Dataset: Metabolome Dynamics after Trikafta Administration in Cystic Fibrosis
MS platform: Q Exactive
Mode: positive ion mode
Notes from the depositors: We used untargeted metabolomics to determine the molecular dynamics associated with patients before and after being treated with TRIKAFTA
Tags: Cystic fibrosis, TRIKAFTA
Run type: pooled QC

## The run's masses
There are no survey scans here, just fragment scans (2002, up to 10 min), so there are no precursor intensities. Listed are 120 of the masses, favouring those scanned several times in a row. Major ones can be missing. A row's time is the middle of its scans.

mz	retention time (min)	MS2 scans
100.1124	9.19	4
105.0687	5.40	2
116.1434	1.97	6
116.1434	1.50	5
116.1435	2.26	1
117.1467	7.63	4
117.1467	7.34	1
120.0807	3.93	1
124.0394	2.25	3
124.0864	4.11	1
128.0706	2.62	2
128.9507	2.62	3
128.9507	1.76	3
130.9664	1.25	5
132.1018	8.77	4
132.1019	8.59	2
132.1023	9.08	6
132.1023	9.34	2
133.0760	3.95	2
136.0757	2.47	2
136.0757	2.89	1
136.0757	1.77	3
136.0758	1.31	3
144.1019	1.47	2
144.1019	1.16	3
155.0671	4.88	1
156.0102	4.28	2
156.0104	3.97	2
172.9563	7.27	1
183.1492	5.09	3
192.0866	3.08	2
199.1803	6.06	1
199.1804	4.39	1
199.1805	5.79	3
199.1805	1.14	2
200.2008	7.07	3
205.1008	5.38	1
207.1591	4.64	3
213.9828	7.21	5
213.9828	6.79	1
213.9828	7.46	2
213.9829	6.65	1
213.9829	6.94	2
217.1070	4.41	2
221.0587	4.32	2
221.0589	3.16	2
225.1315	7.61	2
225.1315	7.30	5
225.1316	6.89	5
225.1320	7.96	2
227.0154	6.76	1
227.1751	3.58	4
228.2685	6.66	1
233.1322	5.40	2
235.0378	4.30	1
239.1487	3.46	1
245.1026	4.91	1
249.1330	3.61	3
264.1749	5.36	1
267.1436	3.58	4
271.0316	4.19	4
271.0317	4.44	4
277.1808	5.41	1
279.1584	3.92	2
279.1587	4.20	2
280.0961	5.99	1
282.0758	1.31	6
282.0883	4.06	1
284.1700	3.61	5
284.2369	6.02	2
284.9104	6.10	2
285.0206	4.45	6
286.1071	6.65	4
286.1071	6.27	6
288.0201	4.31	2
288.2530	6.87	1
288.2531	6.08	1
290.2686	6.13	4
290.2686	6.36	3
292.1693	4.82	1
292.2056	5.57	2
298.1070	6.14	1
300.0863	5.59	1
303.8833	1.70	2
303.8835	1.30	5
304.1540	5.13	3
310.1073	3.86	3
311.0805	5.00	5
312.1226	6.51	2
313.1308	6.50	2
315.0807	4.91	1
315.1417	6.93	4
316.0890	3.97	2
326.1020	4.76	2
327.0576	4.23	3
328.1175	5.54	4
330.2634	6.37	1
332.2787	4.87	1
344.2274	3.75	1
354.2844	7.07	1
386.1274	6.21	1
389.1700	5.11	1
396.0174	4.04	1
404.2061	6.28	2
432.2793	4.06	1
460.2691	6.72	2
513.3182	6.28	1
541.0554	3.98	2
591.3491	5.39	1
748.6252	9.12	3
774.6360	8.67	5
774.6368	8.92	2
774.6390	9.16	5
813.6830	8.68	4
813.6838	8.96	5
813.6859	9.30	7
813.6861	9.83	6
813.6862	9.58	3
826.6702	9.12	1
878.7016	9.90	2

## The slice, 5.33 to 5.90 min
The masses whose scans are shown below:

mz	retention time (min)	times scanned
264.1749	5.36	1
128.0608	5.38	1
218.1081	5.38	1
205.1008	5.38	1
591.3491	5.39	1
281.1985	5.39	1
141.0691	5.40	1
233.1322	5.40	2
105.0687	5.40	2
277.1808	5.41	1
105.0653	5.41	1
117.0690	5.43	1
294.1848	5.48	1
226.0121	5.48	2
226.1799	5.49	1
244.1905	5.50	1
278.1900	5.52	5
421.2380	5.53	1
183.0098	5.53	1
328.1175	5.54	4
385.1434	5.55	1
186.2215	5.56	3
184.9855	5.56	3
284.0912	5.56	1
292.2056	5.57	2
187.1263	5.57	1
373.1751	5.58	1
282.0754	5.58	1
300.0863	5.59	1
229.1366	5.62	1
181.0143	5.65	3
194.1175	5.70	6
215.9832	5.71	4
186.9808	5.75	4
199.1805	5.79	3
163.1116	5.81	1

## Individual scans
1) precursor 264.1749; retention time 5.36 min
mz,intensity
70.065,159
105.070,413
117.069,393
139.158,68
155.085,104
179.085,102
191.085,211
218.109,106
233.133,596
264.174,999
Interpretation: Precursor loses CH5N to 233.133. Likely Nortriptyline, CNCCC=C1c2ccccc2CCc2ccccc21 (C19H21N, [M+H]+). Class: Dibenzocycloheptenes.
Chance of each structure for C19H21N [M+H]+: Nortriptyline, CNCCC=C1c2ccccc2CCc2ccccc21 (71%) | other (29%)

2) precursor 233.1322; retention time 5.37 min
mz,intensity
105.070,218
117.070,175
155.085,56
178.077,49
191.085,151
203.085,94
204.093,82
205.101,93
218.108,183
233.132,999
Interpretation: Ion formula C18H17+; adduct and structure open.

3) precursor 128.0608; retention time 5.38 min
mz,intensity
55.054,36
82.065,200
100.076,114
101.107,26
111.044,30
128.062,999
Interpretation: Formula: undetermined. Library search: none.

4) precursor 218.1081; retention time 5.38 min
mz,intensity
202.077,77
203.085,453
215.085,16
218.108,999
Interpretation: Formula candidates: C12H13FN3+, score 0.09. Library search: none.

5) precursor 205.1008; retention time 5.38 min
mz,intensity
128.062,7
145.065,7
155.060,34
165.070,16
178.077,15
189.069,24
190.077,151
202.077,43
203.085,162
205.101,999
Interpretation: Ion formula C16H13+; adduct and structure open.

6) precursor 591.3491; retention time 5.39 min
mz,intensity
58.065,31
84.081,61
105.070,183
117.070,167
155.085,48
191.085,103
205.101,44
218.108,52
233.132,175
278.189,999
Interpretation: Small ions: 117.070 C9H9+, 105.070 C8H9+, 84.081 C5H10N+. Formula candidates: C28H51N2O11+, score 0.17. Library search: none.

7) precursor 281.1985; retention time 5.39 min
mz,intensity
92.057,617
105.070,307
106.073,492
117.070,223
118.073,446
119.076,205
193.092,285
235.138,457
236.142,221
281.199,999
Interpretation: Small ions: 117.070 C9H9+, 105.070 C8H9+. Formula: undetermined. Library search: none.

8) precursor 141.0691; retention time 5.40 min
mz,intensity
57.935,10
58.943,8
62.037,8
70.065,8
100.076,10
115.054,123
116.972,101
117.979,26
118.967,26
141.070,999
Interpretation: Small ions: 115.054 C9H7+. Formula: undetermined. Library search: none.

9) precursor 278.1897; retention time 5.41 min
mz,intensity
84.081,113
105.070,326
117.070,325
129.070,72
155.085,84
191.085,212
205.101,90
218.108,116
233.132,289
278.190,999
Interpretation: Putatively Amitriptyline (C20H23N, [M+H]+): CN(C)CCC=C1c2ccccc2CCc2ccccc21 Stereochemistry is not determined.

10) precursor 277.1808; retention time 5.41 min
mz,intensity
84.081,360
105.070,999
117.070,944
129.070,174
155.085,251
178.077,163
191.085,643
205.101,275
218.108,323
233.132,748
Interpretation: Precursor loses C3H9N to 218.108. Small ions: 129.070 C10H9+, 117.070 C9H9+, 105.070 C8H9+. Formula: undetermined. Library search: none.

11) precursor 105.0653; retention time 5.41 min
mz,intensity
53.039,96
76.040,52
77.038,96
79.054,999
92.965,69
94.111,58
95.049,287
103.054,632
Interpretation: Small ions: 76.040 C2H6NO2+. Formula: undetermined. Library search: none.

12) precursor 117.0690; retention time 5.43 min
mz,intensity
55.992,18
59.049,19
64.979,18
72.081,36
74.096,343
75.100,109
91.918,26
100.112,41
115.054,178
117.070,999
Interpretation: Small ions: 115.054 C9H7+. Formula: undetermined. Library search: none.

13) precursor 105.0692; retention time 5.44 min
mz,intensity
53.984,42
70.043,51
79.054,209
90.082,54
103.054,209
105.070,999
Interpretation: Ion formula C8H9+; adduct and structure open. This scan alone may not settle the call.

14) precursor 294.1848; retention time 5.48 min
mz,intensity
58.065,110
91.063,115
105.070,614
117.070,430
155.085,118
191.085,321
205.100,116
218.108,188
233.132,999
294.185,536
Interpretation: Likely Amitriptylinoxide, C[N+](C)([O-])CCC=C1c2ccccc2CCc2ccccc21 (C20H23NO, [M+H]+). Class: Dibenzocycloheptenes.
Chance of each structure for C20H23NO [M+H]+: Amitriptylinoxide, C[N+](C)([O-])CCC=C1c2ccccc2CCc2ccccc21 (78%) | other (22%)

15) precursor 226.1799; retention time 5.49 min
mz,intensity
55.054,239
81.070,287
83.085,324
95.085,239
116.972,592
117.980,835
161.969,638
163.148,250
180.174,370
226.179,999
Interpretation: Precursor loses CH2O2 to 180.174. Tentative composition C13H24NO2+.
Chance of each structure for C13H25NO3 [M+H-H2O]+: 13-amino-13-oxotridecanoic acid, NC(=O)CCCCCCCCCCCC(=O)O (in silico) (11%) | other (89%)

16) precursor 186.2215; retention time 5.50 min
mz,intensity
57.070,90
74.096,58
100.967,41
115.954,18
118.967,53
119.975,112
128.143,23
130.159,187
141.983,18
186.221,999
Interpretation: Ion formula C12H28N+; adduct and structure open. Class: Organonitrogen compounds.

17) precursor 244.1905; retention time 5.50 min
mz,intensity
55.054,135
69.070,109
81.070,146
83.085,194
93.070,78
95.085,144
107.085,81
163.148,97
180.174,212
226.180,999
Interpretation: C13H26NO3+; most likely C13H25NO3 as [M+H]+. No structure assigned.
Chance of each structure for C13H25NO3 [M+H]+: 13-amino-13-oxotridecanoic acid, NC(=O)CCCCCCCCCCCC(=O)O (in silico) (21%) | other (79%)

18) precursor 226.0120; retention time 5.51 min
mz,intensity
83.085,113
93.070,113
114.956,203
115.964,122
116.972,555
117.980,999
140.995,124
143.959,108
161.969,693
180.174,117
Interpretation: Likely inorganic or metal-containing ion.

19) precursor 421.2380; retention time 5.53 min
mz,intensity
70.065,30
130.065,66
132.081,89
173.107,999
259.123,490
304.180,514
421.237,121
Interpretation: C28H29N4+; most likely C28H28N4 as [M+H]+. No structure assigned.

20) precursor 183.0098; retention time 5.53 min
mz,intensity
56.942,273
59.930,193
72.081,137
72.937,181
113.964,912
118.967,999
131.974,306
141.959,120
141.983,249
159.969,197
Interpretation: Likely inorganic or metal-containing ion.

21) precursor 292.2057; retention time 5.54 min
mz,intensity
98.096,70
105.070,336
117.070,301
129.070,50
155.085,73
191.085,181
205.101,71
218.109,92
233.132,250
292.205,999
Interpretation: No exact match. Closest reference: Maprotiline, CNCCCC12CCC(c3ccccc31)c1ccccc12 ([M+H]+ 278.1903), shifted by +14.0157 (+CH2). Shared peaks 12, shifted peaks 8. Formula C21H25N, [M+H]+. Most simply one more CH2 (methylated form or homolog), position undetermined. The formula is firmer than the structure.

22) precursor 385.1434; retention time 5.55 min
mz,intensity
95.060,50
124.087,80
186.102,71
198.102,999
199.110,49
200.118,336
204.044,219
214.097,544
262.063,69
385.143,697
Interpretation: C18H21N6O2S+; most likely C18H20N6O2S as [M+H]+. No structure assigned. Class: Benzene and substituted derivatives.
Chance of each structure for C18H20N6O2S [M+H]+: Cc1cc(C)nc(Nc2ccc(S(=O)(=O)Nc3nc(C)cc(C)n3)cc2)n1 (in silico) (23%) | other (77%)

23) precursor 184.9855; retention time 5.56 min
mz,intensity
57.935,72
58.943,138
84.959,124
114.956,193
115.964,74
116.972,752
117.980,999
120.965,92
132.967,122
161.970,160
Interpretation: Likely inorganic or metal-containing ion.

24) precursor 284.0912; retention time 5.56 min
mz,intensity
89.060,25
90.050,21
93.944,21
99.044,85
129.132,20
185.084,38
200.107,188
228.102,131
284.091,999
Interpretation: Ion C16H14NO4+; neutral C16H13NO4, RDBE 11; structure open.

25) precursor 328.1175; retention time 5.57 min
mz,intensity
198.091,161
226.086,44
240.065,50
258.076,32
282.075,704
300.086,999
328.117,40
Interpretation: Ion formula C18H18NO5+; adduct and structure open.

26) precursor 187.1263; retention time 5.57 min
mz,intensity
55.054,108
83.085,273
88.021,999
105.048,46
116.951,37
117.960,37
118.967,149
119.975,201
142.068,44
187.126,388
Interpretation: Likely 3-cyclohexyl-1,1-dimethylthiourea, CN(C)C(=S)NC1CCCCC1 (C9H18N2S, [M+H]+). Class: Thioureas.
Chance of each structure for C9H18N2S [M+H]+: 3-cyclohexyl-1,1-dimethylthiourea, CN(C)C(=S)NC1CCCCC1 (74%) | other (26%)

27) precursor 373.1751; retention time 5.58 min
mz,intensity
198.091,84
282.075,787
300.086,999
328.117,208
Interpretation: Precursor loses C2H7N to 328.117. Formula candidates: C20H25N2O5+, score 0.49. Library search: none.

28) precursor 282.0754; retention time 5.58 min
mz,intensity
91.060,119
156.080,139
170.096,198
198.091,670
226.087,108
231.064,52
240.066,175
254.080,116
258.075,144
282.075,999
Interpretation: Tentative composition C16H12NO4+.

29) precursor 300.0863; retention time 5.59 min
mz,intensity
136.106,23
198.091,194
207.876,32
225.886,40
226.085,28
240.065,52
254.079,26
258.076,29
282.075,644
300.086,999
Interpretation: Precursor loses H2O to 282.075. Tentative composition C16H14NO5+.
Chance of each structure for C16H13NO5 [M+H]+: CC1Cc2cc3c(cc2-c2cc(=O)c(C(=O)O)cn21)OCO3 (12%) | other (88%)

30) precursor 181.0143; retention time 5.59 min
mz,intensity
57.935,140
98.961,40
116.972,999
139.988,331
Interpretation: Likely inorganic or metal-containing ion.

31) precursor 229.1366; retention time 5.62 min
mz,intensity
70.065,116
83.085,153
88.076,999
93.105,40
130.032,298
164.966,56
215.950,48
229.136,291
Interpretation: Likely N-cyclohexylmorpholine-4-carbothioamide, S=C(NC1CCCCC1)N1CCOCC1 (C11H20N2OS, [M+H]+). Class: Oxazinanes.
Chance of each structure for C11H20N2OS [M+H]+: N-cyclohexylmorpholine-4-carbothioamide, S=C(NC1CCCCC1)N1CCOCC1 (74%) | other (26%)

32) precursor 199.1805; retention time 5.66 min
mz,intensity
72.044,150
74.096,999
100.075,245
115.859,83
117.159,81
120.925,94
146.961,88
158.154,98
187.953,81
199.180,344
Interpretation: C11H23N2O+; most likely C11H22N2O as [M+H]+. No structure assigned.
Chance of each structure for C11H22N2O [M+H]+: 3-cyclohexyl-1,1-diethylurea, CCN(CC)C(=O)NC1CCCCC1 (18%) | other (82%)

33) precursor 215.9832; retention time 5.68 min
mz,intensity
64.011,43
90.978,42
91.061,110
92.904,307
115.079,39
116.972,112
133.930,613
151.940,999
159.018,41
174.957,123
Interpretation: Likely inorganic or metal-containing ion.

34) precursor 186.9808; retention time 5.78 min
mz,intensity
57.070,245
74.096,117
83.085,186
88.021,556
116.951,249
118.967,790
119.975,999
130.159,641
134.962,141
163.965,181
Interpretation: Likely inorganic or metal-containing ion.

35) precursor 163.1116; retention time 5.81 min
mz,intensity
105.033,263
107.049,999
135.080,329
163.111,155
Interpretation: Ion formula C11H15O+; adduct and structure open.
Chance of each structure for C11H16O2 [M+H-H2O]+: 1-(4-ethoxyphenyl)propan-1-ol, CCOc1ccc(C(O)CC)cc1 (18%) | other (82%)

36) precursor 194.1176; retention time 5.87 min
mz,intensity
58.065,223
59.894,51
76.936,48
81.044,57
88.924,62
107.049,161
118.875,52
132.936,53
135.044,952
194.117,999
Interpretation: Precursor loses C3H9N to 135.044. Tentatively (4-carboxyphenyl)methyl-trimethylazanium, C[N+](C)(C)Cc1ccc(C(=O)O)cc1 (C11H16NO2, [M]+).
Chance of each structure for C11H16NO2 [M]+: (4-carboxyphenyl)methyl-trimethylazanium, C[N+](C)(C)Cc1ccc(C(=O)O)cc1 (56%) | (3-carboxyphenyl)methyl-trimethylazanium, C[N+](C)(C)Cc1cccc(C(=O)O)c1 (6%) | other (38%)

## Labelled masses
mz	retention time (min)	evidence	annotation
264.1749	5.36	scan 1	likely Nortriptyline, C19H21N [M+H]+
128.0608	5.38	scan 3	unassigned
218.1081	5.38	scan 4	unassigned
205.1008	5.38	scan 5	probably C16H13+
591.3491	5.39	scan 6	unassigned
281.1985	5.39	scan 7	unassigned
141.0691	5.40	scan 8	unassigned
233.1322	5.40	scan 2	C18H17+
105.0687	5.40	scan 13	probably C8H9+
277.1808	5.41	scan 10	unassigned
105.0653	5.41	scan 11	unassigned
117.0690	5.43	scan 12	unassigned
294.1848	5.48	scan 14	likely Amitriptylinoxide, C20H23NO [M+H]+
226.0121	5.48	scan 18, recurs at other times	probably an inorganic or metal-containing ion (perhaps background, or a peak's tail)
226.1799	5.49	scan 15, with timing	probably [M+H-H2O]+ of the molecule that gives 244.1905 (C13H25NO3)
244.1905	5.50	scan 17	probably C13H25NO3 [M+H]+
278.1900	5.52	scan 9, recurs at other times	putatively Amitriptyline, C20H23N [M+H]+ (perhaps background, or a peak's tail)
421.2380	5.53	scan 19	probably C28H28N4 [M+H]+
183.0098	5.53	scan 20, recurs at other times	probably an inorganic or metal-containing ion (perhaps background, or a peak's tail)
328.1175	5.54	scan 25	C18H18NO5+
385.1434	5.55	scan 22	probably C18H20N6O2S [M+H]+
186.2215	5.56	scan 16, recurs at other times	C12H28N+ (perhaps background, or a peak's tail)
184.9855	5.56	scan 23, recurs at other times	probably an inorganic or metal-containing ion (perhaps background, or a peak's tail)
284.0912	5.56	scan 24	C16H14NO4+
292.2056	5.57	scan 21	probably C21H25N [M+H]+
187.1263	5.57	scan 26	likely 3-cyclohexyl-1,1-dimethylthiourea, C9H18N2S [M+H]+
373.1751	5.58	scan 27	unassigned
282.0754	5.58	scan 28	tentatively C16H12NO4+
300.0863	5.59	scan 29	tentatively C16H14NO5+
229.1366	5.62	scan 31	likely N-cyclohexylmorpholine-4-carbothioamide, C11H20N2OS [M+H]+, usually a lab contaminant
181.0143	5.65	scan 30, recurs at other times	probably an inorganic or metal-containing ion (perhaps background, or a peak's tail)
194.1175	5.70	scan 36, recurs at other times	tentatively (4-carboxyphenyl)methyl-trimethylazanium, C11H16NO2 [M]+, usually a lab contaminant (perhaps background, or a peak's tail)
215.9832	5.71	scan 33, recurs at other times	probably an inorganic or metal-containing ion (perhaps background, or a peak's tail)
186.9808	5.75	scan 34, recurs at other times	probably an inorganic or metal-containing ion (perhaps background, or a peak's tail)
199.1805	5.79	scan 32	probably C11H22N2O [M+H]+
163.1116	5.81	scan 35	C11H15O+

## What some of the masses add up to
- At 5.50 min, 2 masses probably come from one molecule, C13H25NO3: 244.1905 [M+H]+ and 226.1799 [M+H-H2O]+.